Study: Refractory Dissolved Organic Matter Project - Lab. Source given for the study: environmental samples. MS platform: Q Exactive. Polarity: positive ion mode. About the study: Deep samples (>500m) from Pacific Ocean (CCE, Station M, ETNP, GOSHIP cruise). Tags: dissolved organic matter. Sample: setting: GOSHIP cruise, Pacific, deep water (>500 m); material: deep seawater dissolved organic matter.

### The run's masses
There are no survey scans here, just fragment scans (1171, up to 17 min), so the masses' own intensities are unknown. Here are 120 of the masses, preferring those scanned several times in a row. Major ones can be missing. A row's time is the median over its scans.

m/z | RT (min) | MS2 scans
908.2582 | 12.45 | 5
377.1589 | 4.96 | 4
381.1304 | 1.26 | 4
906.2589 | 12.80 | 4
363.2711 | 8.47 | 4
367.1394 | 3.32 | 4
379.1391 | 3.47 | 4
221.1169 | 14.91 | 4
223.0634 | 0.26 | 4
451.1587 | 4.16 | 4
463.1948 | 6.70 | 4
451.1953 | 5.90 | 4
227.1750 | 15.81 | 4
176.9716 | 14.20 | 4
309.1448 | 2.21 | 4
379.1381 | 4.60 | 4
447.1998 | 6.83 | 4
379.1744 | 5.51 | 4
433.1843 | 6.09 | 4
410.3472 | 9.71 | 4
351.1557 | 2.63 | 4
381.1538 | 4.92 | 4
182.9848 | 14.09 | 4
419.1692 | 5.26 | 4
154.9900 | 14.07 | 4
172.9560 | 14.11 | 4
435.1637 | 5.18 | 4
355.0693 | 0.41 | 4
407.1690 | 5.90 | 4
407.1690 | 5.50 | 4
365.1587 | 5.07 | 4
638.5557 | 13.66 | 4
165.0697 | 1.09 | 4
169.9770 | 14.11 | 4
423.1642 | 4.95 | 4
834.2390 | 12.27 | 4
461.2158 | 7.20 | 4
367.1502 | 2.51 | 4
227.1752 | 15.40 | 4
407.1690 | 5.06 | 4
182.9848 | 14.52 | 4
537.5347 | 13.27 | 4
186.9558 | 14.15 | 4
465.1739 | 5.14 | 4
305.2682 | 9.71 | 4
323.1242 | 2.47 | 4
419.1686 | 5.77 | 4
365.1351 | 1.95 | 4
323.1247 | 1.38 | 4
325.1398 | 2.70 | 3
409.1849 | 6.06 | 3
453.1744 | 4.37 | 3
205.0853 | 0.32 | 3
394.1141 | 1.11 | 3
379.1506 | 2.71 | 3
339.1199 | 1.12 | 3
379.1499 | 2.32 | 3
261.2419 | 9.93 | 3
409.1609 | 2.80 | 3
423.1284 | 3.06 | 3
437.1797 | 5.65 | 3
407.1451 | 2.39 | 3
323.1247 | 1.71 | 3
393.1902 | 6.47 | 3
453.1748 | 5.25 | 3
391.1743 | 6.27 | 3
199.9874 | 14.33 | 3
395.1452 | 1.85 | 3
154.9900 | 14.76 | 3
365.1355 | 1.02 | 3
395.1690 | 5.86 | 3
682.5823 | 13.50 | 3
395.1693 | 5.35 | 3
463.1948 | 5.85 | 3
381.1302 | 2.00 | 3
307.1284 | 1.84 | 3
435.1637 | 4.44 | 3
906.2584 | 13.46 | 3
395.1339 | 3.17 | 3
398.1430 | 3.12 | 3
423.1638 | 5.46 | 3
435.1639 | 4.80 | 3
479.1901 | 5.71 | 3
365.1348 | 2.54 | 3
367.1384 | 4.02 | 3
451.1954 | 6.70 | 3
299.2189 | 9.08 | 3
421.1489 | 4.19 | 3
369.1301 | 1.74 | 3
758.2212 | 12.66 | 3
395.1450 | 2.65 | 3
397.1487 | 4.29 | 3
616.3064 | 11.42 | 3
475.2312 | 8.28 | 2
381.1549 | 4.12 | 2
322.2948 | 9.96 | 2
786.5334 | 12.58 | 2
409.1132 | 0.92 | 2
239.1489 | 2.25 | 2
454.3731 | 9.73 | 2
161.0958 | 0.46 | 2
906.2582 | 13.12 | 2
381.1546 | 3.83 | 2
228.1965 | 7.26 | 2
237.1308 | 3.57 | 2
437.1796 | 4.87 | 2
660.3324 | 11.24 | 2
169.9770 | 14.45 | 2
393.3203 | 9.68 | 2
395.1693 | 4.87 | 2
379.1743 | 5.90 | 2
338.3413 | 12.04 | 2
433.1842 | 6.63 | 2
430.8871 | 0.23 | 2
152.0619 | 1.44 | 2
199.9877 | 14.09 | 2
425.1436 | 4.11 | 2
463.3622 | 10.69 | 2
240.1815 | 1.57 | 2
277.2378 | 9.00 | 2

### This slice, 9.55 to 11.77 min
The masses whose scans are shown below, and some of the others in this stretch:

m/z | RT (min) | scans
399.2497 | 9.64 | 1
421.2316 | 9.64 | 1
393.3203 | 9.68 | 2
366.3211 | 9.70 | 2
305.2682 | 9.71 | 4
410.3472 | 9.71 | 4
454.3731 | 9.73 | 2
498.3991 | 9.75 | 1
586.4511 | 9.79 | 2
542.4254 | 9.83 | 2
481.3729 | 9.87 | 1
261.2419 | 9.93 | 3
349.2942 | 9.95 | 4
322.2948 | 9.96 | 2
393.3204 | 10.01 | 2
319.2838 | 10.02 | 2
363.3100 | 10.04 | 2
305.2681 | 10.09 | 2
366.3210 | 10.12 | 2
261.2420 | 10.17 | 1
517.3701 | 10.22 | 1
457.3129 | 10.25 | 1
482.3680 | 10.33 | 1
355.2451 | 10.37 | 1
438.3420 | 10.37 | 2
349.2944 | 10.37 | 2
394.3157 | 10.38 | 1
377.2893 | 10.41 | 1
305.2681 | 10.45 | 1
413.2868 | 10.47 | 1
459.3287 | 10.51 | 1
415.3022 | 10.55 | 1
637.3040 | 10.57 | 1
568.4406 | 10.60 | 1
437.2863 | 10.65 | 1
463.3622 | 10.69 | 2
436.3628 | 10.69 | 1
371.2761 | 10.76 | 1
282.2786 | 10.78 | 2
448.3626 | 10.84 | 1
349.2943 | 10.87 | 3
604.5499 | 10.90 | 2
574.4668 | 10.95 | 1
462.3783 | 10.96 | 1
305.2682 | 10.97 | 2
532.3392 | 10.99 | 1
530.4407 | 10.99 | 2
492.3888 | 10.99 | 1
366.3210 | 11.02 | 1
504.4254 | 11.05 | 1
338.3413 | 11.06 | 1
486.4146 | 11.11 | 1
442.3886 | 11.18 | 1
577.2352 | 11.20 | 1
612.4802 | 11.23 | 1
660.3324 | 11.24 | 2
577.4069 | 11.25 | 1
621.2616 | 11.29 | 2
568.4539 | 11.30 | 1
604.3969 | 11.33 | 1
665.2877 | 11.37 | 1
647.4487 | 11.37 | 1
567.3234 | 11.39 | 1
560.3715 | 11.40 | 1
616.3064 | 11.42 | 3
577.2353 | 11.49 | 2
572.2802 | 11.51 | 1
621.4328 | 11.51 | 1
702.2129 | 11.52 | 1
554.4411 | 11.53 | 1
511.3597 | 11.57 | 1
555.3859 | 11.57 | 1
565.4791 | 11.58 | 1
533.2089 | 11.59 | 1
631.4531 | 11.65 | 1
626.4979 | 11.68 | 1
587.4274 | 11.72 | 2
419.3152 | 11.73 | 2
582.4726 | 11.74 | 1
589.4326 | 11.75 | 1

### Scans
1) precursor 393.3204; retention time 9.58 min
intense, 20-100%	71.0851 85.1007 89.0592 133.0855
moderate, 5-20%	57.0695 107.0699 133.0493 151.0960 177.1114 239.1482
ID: [M+H]+ of C21H44O6; probably 2-[2-[2-[2-(2-undecoxyethoxy)ethoxy]ethoxy]ethoxy]ethanol, CCCCCCCCCCCOCCOCCOCCOCCOCCO or a near isomer. Likely class: Organooxygen compounds.
Fragment ions: m/z 57.0695 C4H9+ | m/z 71.0851 C5H11+ | m/z 85.1007 C6H13+ | m/z 107.0699 C4H11O3+ | m/z 133.0493 C5H9O4+ | m/z 151.0960 C6H15O4+ | m/z 239.1482 C10H23O6+ loss of C11H22

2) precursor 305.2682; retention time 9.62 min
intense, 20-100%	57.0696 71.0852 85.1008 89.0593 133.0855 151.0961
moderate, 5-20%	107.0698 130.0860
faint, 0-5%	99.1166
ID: [M+H]+ of C17H36O4; probably 2-[2-(2-undecoxyethoxy)ethoxy]ethanol, CCCCCCCCCCCOCCOCCOCCO or a near isomer. Likely class: Organooxygen compounds.
Fragment ions: m/z 57.0696 C4H9+ | m/z 71.0852 C5H11+ | m/z 85.1008 C6H13+ | m/z 99.1166 C7H15+ | m/z 107.0698 C4H11O3+ loss of C13H26O | m/z 151.0961 C6H15O4+ loss of C11H22

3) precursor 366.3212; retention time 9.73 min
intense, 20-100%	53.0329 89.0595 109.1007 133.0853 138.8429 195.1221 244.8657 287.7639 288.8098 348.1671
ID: Ion C19H44NO5+, likely [M+NH4]+ of C19H40O5; structure open. Likely class: Organooxygen compounds. A better scan would help confirm this.
Possible structures for C19H40O5 [M+NH4]+ (probability): 2-[2-[2-(2-undecoxyethoxy)ethoxy]ethoxy]ethanol, CCCCCCCCCCCOCCOCCOCCOCCO, p=44% | none of these, p=56%
Fragment ions: m/z 109.1007 C8H13+ | m/z 195.1221 C8H19O5+ loss of C11H25N

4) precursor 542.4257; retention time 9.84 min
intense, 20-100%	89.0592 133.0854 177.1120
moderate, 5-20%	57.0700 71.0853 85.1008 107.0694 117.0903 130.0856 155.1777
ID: Composition C27H60NO9+; not identified further. Likely class: Organooxygen compounds.
Fragment ions: m/z 57.0700 C4H9+ | m/z 71.0853 C5H11+ | m/z 85.1008 C6H13+ | m/z 89.0592 C4H9O2+ | m/z 107.0694 C4H11O3+ | m/z 117.0903 C6H13O2+ | m/z 133.0854 C6H13O3+ | m/z 177.1120 C8H17O4+

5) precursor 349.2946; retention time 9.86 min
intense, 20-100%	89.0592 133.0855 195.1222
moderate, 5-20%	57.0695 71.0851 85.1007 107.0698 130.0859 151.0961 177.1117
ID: Ion C19H41O5+, likely [M+H]+ of C19H40O5; structure open. Likely class: Organooxygen compounds.
Fragment ions: m/z 57.0695 C4H9+ | m/z 71.0851 C5H11+ | m/z 85.1007 C6H13+ | m/z 107.0698 C4H11O3+ | m/z 151.0961 C6H15O4+ loss of C13H26O | m/z 195.1222 C8H19O5+ loss of C11H22

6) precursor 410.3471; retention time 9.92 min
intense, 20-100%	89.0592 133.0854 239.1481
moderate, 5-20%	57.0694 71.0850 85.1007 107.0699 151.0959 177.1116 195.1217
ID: This mass peaks at the same time as that of scan 1, and together they fit one molecule, C21H44O6, as [M+H]+ there and [M+NH4]+ here. [M+NH4]+ of C21H44O6; a weak lead is 2-[2-[2-[2-(2-undecoxyethoxy)ethoxy]ethoxy]ethoxy]ethanol, CCCCCCCCCCCOCCOCCOCCOCCOCCO or something close to it. Likely class: Organooxygen compounds.
Fragment ions: m/z 57.0694 C4H9+ | m/z 71.0850 C5H11+ | m/z 85.1007 C6H13+ | m/z 107.0699 C4H11O3+ | m/z 151.0959 C6H15O4+ | m/z 195.1217 C8H19O5+ | m/z 239.1481 C10H23O6+ loss of C11H25N

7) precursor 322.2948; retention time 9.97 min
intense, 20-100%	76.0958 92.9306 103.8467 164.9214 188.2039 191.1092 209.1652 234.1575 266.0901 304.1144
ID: Composition C17H40NO4+; not identified further. A better scan would help confirm this.

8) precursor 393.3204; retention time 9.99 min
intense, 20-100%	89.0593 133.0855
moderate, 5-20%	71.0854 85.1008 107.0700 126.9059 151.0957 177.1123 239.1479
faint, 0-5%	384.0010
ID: Ion C21H45O6+, likely [M+H]+ of C21H44O6; structure open. Likely class: Organooxygen compounds.
Possible structures for C21H44O6 [M+H]+ (probability): 2-[2-[2-[2-(2-undecoxyethoxy)ethoxy]ethoxy]ethoxy]ethanol, CCCCCCCCCCCOCCOCCOCCOCCOCCO, p=51% | CCCCCCCCC(C)COCCOCCOCCOCCOCCO, p=4% | CCCCCCCC(C)CCOCCOCCOCCOCCOCCO, p=3% | CCCCCCC(C)CCCOCCOCCOCCOCCOCCO, p=3% | none of these, p=39%
Fragment ions: m/z 71.0854 C5H11+ | m/z 85.1008 C6H13+ | m/z 107.0700 C4H11O3+ | m/z 151.0957 C6H15O4+ | m/z 239.1479 C10H23O6+ loss of C11H22

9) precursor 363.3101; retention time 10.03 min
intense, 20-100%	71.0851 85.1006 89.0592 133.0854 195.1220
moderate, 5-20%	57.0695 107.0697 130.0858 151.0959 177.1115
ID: Putatively 3,6,9,12-Tetraoxatetracosan-1-ol (C20H42O5, [M+H]+): C(CCC)CCCCCCCCOCCOCCOCCOCCO Chain, branch and double-bond positions are not determined.
Fragment ions: m/z 57.0695 C4H9+ | m/z 71.0851 C5H11+ | m/z 85.1006 C6H13+ | m/z 107.0697 C4H11O3+ | m/z 151.0959 C6H15O4+ | m/z 195.1220 C8H19O5+ loss of C12H24

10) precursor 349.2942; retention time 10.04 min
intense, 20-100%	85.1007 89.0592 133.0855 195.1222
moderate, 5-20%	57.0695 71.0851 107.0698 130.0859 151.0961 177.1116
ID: Ion C19H41O5+, likely [M+H]+ of C19H40O5; structure open. Likely class: Organooxygen compounds.
Fragment ions: m/z 57.0695 C4H9+ | m/z 71.0851 C5H11+ | m/z 85.1007 C6H13+ | m/z 107.0698 C4H11O3+ | m/z 151.0961 C6H15O4+ loss of C13H26O | m/z 195.1222 C8H19O5+ loss of C11H22

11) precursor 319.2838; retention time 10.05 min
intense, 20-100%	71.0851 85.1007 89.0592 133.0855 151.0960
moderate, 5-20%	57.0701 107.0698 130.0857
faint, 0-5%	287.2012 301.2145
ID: Neutral formula C18H38O4 ([M+H]+); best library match Triethylene Glycol Monododecyl Ether, SMILES CCCCCCCCCCCCOCCOCCOCCO. Chain, branch and double-bond positions are not determined.
Fragment ions: m/z 57.0701 C4H9+ | m/z 71.0851 C5H11+ | m/z 85.1007 C6H13+ | m/z 107.0698 C4H11O3+ | m/z 151.0960 C6H15O4+ loss of C12H24

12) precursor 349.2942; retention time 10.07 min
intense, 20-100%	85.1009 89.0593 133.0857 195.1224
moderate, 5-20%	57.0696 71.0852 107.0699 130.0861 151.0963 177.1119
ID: Ion C19H41O5+, likely [M+H]+ of C19H40O5; structure open. Likely class: Organooxygen compounds.
Fragment ions: m/z 57.0696 C4H9+ | m/z 71.0852 C5H11+ | m/z 85.1009 C6H13+ | m/z 107.0699 C4H11O3+ | m/z 151.0963 C6H15O4+ loss of C13H26O | m/z 195.1224 C8H19O5+ loss of C11H22

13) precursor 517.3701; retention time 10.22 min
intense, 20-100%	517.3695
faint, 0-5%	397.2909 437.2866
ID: [M+Na]+ of C26H54O8; a weak lead is Dodecylheptaglycol, CCCCCCCCCCCCOCCOCCOCCOCCOCCOCCOCCO or something close to it. This ion alone may not settle the call.
Fragment ions: m/z 397.2909 C21H42NaO5+ loss of C5H12O3 | m/z 517.3695 C26H54NaO8+ precursor

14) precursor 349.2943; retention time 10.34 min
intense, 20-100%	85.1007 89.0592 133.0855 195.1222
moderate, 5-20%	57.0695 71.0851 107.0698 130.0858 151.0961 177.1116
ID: Composition C19H41O5+; not identified further. Likely class: Organooxygen compounds.
Fragment ions: m/z 57.0695 C4H9+ | m/z 71.0851 C5H11+ | m/z 85.1007 C6H13+ | m/z 107.0698 C4H11O3+ | m/z 151.0961 C6H15O4+ loss of C13H26O | m/z 195.1222 C8H19O5+ loss of C11H22

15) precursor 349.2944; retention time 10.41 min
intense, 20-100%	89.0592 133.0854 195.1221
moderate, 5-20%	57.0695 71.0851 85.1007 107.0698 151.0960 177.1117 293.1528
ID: Ion C19H41O5+, likely [M+H]+ of C19H40O5; structure open. Likely class: Organooxygen compounds.
Fragment ions: m/z 57.0695 C4H9+ | m/z 71.0851 C5H11+ | m/z 85.1007 C6H13+ | m/z 107.0698 C4H11O3+ | m/z 151.0960 C6H15O4+ loss of C13H26O | m/z 195.1221 C8H19O5+ loss of C11H22

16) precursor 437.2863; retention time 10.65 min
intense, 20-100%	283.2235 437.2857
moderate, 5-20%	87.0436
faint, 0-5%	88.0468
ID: Tentative composition C23H42NaO6+.
Fragment ions: m/z 87.0436 C4H7O2+ | m/z 283.2235 C15H32NaO3+ loss of C8H10O3 | m/z 437.2857 C23H42NaO6+ precursor

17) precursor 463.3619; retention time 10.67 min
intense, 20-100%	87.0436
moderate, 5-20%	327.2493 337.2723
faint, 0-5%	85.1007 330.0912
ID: Tentative composition C25H51O7+.
Fragment ions: m/z 85.1007 C6H13+ | m/z 87.0436 C4H7O2+

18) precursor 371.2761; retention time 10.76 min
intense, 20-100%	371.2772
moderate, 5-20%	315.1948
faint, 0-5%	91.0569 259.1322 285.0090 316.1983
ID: Composition C19H40NaO5+; not identified further. This ion alone may not settle the call.

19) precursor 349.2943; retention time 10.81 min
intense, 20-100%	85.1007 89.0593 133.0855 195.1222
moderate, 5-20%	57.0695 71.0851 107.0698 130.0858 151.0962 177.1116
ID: Ion C19H41O5+, likely [M+H]+ of C19H40O5; structure open. Likely class: Organooxygen compounds.
Possible structures for C19H40O5 [M+H]+ (probability): 2-[2-[2-(2-undecoxyethoxy)ethoxy]ethoxy]ethanol, CCCCCCCCCCCOCCOCCOCCOCCO, p=43% | 2-[2-[2-[2-(3-methyldecoxy)ethoxy]ethoxy]ethoxy]ethanol, CCCCCCCC(C)CCOCCOCCOCCOCCO, p=6% | 2-[2-[2-[2-(2-methyldecoxy)ethoxy]ethoxy]ethoxy]ethanol, CCCCCCCCC(C)COCCOCCOCCOCCO, p=5% | 2-[2-[2-[2-(9-methyldecoxy)ethoxy]ethoxy]ethoxy]ethanol, CC(C)CCCCCCCCOCCOCCOCCOCCO, p=4% | 2-[2-[2-[2-(4-methyldecoxy)ethoxy]ethoxy]ethoxy]ethanol, CCCCCCC(C)CCCOCCOCCOCCOCCO, p=3% | none of these, p=39%
Fragment ions: m/z 57.0695 C4H9+ | m/z 71.0851 C5H11+ | m/z 85.1007 C6H13+ | m/z 107.0698 C4H11O3+ | m/z 151.0962 C6H15O4+ loss of C13H26O | m/z 195.1222 C8H19O5+ loss of C11H22

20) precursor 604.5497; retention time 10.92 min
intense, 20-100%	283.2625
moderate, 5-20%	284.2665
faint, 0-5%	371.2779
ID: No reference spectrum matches. Ranked ion formulas (unconfirmed): C35H74NO6+ 0.45.

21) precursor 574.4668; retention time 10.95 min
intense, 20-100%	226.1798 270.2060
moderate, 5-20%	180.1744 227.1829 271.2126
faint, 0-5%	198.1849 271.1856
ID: Tentative composition C32H64NO7+.
Fragment ions: m/z 180.1744 C12H22N+ | m/z 198.1849 C12H24NO+ | m/z 226.1798 C13H24NO2+ | m/z 270.2060 C15H28NO3+

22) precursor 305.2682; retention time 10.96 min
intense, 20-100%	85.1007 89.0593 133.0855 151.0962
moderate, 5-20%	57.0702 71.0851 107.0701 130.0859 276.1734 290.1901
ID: [M+H]+ of C17H36O4; a weak lead is 2-[2-(2-undecoxyethoxy)ethoxy]ethanol, CCCCCCCCCCCOCCOCCOCCO or something close to it. Likely class: Organooxygen compounds.
Fragment ions: m/z 57.0702 C4H9+ | m/z 71.0851 C5H11+ | m/z 85.1007 C6H13+ | m/z 107.0701 C4H11O3+ loss of C13H26O | m/z 151.0962 C6H15O4+ loss of C11H22

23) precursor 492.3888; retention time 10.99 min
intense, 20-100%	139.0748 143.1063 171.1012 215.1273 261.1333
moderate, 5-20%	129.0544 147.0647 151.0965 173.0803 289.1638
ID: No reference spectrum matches. Ranked ion formulas (unconfirmed): C26H54NO7+ 0.73. If right, neutral C26H50O7, [M+NH4]+. Under C26H54NO7+: peaks explained: 261.1333 C12H21O6+, 215.1273 C11H19O4+, 173.0803 C8H13O4+, 171.1012 C9H15O3+, 151.0965 C6H15O4+, 147.0647 C6H11O4+, 143.1063 C8H15O2+, 139.0748 C8H11O2+, 129.0544 C6H9O3+.

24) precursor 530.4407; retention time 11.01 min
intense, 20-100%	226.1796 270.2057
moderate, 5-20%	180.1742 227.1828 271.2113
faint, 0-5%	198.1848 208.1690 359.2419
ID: Ion C30H60NO6+, likely [M+H]+ of C30H59NO6; structure open.
Fragment ions: m/z 180.1742 C12H22N+ | m/z 198.1848 C12H24NO+ | m/z 208.1690 C13H22NO+ | m/z 226.1796 C13H24NO2+ | m/z 270.2057 C15H28NO3+ | m/z 359.2419 C19H35O6+ loss of C11H25N

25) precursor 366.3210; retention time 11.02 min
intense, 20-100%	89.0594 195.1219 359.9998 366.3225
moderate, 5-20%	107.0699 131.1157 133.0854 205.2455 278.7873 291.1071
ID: Tentative composition C19H44NO5+.
Possible structures for C19H40O5 [M+NH4]+ (probability): 2-[2-[2-(2-undecoxyethoxy)ethoxy]ethoxy]ethanol, CCCCCCCCCCCOCCOCCOCCOCCO, p=20% | none of these, p=80%
Fragment ions: m/z 107.0699 C4H11O3+ | m/z 195.1219 C8H19O5+ loss of C11H25N | m/z 366.3225 C19H44NO5+ precursor

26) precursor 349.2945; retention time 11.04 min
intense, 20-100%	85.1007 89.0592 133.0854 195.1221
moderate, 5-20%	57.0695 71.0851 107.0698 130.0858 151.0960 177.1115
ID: Ion C19H41O5+, likely [M+H]+ of C19H40O5; structure open. Likely class: Organooxygen compounds.
Fragment ions: m/z 57.0695 C4H9+ | m/z 71.0851 C5H11+ | m/z 85.1007 C6H13+ | m/z 107.0698 C4H11O3+ | m/z 151.0960 C6H15O4+ loss of C13H26O | m/z 195.1221 C8H19O5+ loss of C11H22

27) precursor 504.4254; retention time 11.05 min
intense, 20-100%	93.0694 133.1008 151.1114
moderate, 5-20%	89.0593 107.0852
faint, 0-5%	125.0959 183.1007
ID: Tentative composition C28H58NO6+. This ion alone may not settle the call.
Fragment ions: m/z 93.0694 C7H9+ | m/z 107.0852 C8H11+ | m/z 125.0959 C8H13O+ | m/z 133.1008 C10H13+ | m/z 151.1114 C10H15O+ | m/z 183.1007 C10H15O3+

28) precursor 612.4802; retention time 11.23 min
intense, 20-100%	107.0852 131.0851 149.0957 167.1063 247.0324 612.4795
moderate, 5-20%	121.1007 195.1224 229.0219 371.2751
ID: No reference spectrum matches. No formula scored well. Low-mass fragments fit 149.0957 C10H13O+, 131.0851 C10H11+, 121.1007 C9H13+, 107.0852 C8H11+.

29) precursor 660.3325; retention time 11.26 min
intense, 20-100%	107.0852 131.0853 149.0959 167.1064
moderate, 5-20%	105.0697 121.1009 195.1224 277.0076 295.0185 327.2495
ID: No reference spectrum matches. No formula scored well. Low-mass fragments fit 167.1064 C10H15O2+, 149.0959 C10H13O+, 131.0853 C10H11+, 121.1009 C9H13+, 107.0852 C8H11+, 105.0697 C8H9+.

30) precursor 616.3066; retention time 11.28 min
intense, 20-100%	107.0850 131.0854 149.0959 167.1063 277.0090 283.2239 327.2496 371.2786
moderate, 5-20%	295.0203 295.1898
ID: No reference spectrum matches. No formula scored well. Low-mass fragments fit 167.1063 C10H15O2+, 149.0959 C10H13O+, 131.0854 C10H11+, 107.0850 C8H11+.

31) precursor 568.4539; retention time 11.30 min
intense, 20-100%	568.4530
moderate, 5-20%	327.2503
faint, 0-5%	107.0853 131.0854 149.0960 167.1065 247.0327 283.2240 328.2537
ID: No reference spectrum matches. Ranked ion formulas (unconfirmed): C31H63NNaO6+ 0.10. Low-mass fragments fit 167.1065 C10H15O2+, 149.0960 C10H13O+, 131.0854 C10H11+, 107.0853 C8H11+.

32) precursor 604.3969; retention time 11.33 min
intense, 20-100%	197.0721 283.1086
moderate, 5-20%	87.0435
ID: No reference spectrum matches. Ranked ion formulas (unconfirmed): C31H59NO8P+ 0.71. If right, neutral C31H58NO8P, [M+H]+. Under C31H59NO8P+: fragment formulas: 283.1086 C14H20O4P+, 87.0435 C4H7O2+.

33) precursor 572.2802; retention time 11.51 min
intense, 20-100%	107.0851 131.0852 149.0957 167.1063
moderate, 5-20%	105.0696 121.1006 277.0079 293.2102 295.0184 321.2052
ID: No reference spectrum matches. Ranked ion formulas (unconfirmed): C26H42N3O11+ 0.14. Low-mass fragments fit 167.1063 C10H15O2+, 149.0957 C10H13O+, 131.0852 C10H11+, 121.1006 C9H13+, 107.0851 C8H11+, 105.0696 C8H9+.

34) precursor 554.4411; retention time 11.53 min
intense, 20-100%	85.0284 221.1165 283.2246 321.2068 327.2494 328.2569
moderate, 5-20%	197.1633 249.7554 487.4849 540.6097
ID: Tentative composition C32H60NO6+.
Fragment ions: m/z 85.0284 C4H5O2+ | m/z 221.1165 C13H17O3+ | m/z 283.2246 C17H31O3+

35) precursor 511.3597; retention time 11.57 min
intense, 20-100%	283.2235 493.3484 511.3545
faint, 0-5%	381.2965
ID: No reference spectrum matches. Ranked ion formulas (unconfirmed): C27H52NaO7+ 0.84. If right, neutral C27H52O7, [M+Na]+. Under C27H52NaO7+: fragments: 493.3484 C27H50NaO6+, 381.2965 C21H42NaO4+, 283.2235 C15H32NaO3+. Precursor loses H2O to 493.3484.

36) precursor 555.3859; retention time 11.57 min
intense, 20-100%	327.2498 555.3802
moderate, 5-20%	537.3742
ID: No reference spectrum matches. Ranked ion formulas (unconfirmed): C29H56NaO8+ 0.63. If right, neutral C29H56O8, [M+Na]+. Under C29H56NaO8+: assigned ions: 537.3742 C29H54NaO7+, 327.2498 C17H36NaO4+. Precursor loses H2O to 537.3742.

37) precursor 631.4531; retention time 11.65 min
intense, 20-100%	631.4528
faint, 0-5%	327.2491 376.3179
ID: Ion C36H64NaO7+, likely [M+Na]+ of C36H64O7; structure open. This ion alone may not settle the call.
Fragment ions: m/z 327.2491 C17H36NaO4+ | m/z 631.4528 C36H64NaO7+ precursor

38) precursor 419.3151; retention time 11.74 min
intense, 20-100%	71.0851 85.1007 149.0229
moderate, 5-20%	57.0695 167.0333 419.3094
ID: Best formula C26H42O4 as [M+H]+; not identified further.
Fragment ions: m/z 57.0695 C4H9+ | m/z 71.0851 C5H11+ | m/z 85.1007 C6H13+ | m/z 149.0229 C8H5O3+ | m/z 167.0333 C8H7O4+ | m/z 419.3094 C26H43O4+ precursor

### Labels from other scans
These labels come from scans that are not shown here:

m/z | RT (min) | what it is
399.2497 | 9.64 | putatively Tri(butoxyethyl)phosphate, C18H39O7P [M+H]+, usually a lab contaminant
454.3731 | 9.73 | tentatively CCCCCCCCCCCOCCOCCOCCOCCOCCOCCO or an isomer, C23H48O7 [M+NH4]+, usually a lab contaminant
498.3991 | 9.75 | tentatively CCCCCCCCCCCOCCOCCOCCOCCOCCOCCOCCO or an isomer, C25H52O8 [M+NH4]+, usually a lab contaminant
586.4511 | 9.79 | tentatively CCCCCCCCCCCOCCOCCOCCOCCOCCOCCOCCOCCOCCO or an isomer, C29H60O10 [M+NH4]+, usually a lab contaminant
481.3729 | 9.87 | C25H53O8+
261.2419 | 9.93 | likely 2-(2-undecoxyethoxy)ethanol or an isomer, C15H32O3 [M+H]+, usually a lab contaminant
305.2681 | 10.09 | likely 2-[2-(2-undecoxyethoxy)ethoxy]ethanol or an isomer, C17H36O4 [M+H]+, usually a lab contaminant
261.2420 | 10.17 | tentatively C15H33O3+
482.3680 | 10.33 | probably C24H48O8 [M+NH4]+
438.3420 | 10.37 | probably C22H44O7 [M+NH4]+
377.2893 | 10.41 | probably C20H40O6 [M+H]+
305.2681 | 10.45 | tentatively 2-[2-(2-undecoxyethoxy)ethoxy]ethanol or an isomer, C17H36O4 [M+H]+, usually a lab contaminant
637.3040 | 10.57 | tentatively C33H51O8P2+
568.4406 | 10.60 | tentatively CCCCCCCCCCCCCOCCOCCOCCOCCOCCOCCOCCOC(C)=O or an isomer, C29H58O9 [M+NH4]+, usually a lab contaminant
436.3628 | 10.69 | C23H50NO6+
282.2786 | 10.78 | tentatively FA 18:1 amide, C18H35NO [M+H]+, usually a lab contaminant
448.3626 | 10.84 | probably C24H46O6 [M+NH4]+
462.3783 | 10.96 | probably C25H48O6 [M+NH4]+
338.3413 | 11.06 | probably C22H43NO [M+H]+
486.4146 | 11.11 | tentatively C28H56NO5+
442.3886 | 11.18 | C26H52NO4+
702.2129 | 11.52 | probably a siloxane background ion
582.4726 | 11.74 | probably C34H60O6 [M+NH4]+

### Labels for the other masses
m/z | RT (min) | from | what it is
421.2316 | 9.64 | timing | probably [M+Na]+ of the molecule that gives 399.2497 (putatively Tri(butoxyethyl)phosphate), usually a lab contaminant
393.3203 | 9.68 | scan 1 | likely 2-[2-[2-[2-(2-undecoxyethoxy)ethoxy]ethoxy]ethoxy]ethanol or an isomer, C21H44O6 [M+H]+, usually a lab contaminant
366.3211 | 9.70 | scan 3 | probably C19H40O5 [M+NH4]+, in a PEG-type series, so probably a contaminant
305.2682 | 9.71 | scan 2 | likely 2-[2-(2-undecoxyethoxy)ethoxy]ethanol or an isomer, C17H36O4 [M+H]+, usually a lab contaminant
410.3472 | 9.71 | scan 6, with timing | probably [M+NH4]+ of the molecule that gives 393.3203 (C21H44O6), usually a lab contaminant
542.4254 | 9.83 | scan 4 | C27H60NO9+, in a PEG-type series, so probably a contaminant
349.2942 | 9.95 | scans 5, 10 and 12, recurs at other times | probably C19H40O5 [M+H]+ (perhaps background, or a peak's tail)
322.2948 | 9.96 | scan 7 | probably C17H40NO4+, in a PEG-type series, so probably a contaminant
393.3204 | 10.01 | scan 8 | probably C21H44O6 [M+H]+
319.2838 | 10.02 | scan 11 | putatively Triethylene Glycol Monododecyl Ether or an isomer, C18H38O4 [M+H]+, usually a lab contaminant
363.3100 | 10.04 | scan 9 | putatively 3,6,9,12-Tetraoxatetracosan-1-ol or an isomer, C20H42O5 [M+H]+, usually a lab contaminant
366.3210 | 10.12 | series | probably a PEG-type polymer or detergent, one of a series 44.026 Da apart in neutral mass
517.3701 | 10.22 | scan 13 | tentatively Dodecylheptaglycol or an isomer, C26H54O8 [M+Na]+, usually a lab contaminant
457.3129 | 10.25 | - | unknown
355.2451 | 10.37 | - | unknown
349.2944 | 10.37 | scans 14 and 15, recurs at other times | probably C19H40O5 [M+H]+ (perhaps background, or a peak's tail)
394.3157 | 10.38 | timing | probably [M+NH4]+ of the molecule that gives 377.2893 (C20H40O6)
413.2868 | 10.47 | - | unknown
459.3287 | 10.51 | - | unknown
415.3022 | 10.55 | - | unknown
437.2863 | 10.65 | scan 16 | tentatively C23H42NaO6+
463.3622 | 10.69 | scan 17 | tentatively C25H51O7+
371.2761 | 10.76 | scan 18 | probably C19H40NaO5+
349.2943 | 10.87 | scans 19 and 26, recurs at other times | probably C19H40O5 [M+H]+ (perhaps background, or a peak's tail)
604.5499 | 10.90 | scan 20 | unknown
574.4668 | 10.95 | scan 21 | tentatively C32H64NO7+
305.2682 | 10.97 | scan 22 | tentatively 2-[2-(2-undecoxyethoxy)ethoxy]ethanol or an isomer, C17H36O4 [M+H]+, usually a lab contaminant
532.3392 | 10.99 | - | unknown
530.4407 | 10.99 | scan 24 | probably C30H59NO6 [M+H]+
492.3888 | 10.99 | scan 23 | unknown
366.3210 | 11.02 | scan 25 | tentatively C19H44NO5+
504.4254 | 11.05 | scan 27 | tentatively C28H58NO6+
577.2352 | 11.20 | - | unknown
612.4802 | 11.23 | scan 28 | unknown
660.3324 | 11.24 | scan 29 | unknown
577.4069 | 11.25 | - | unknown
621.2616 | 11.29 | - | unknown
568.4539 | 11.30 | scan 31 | unknown
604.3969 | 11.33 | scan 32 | unknown
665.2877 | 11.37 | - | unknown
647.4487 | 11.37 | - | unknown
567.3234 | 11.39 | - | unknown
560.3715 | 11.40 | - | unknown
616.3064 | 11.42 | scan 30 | unknown
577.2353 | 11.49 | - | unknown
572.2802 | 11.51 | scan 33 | unknown
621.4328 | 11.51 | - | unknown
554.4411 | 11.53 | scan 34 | tentatively C32H60NO6+
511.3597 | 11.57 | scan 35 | unknown
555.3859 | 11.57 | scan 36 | unknown
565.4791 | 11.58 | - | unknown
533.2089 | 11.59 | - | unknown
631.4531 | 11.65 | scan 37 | probably C36H64O7 [M+Na]+
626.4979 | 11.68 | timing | probably [M+NH4]+ of the molecule that gives 631.4531 (C36H64O7)
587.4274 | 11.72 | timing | probably [M+Na]+ of the molecule that gives 582.4726 (C34H60O6)
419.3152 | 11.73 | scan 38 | probably C26H42O4 [M+H]+
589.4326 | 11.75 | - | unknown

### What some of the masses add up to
- At 9.64 min, 2 masses probably come from one molecule, putatively Tri(butoxyethyl)phosphate (C18H39O7P), usually a lab contaminant: 399.2497 [M+H]+ and 421.2316 [M+Na]+.
- At 9.68 min, 2 masses probably come from one molecule, likely 2-[2-[2-[2-(2-undecoxyethoxy)ethoxy]ethoxy]ethoxy]ethanol or an isomer (C21H44O6), usually a lab contaminant: 393.3203 [M+H]+ and 410.3472 [M+NH4]+.
- At 10.41 min, 2 masses probably come from one molecule, C20H40O6: 377.2893 [M+H]+ and 394.3157 [M+NH4]+.
- At 11.65 min, 2 masses probably come from one molecule, C36H64O7: 631.4531 [M+Na]+ and 626.4979 [M+NH4]+.
- At 11.74 min, 2 masses probably come from one molecule, C34H60O6: 582.4726 [M+NH4]+ and 587.4274 [M+Na]+.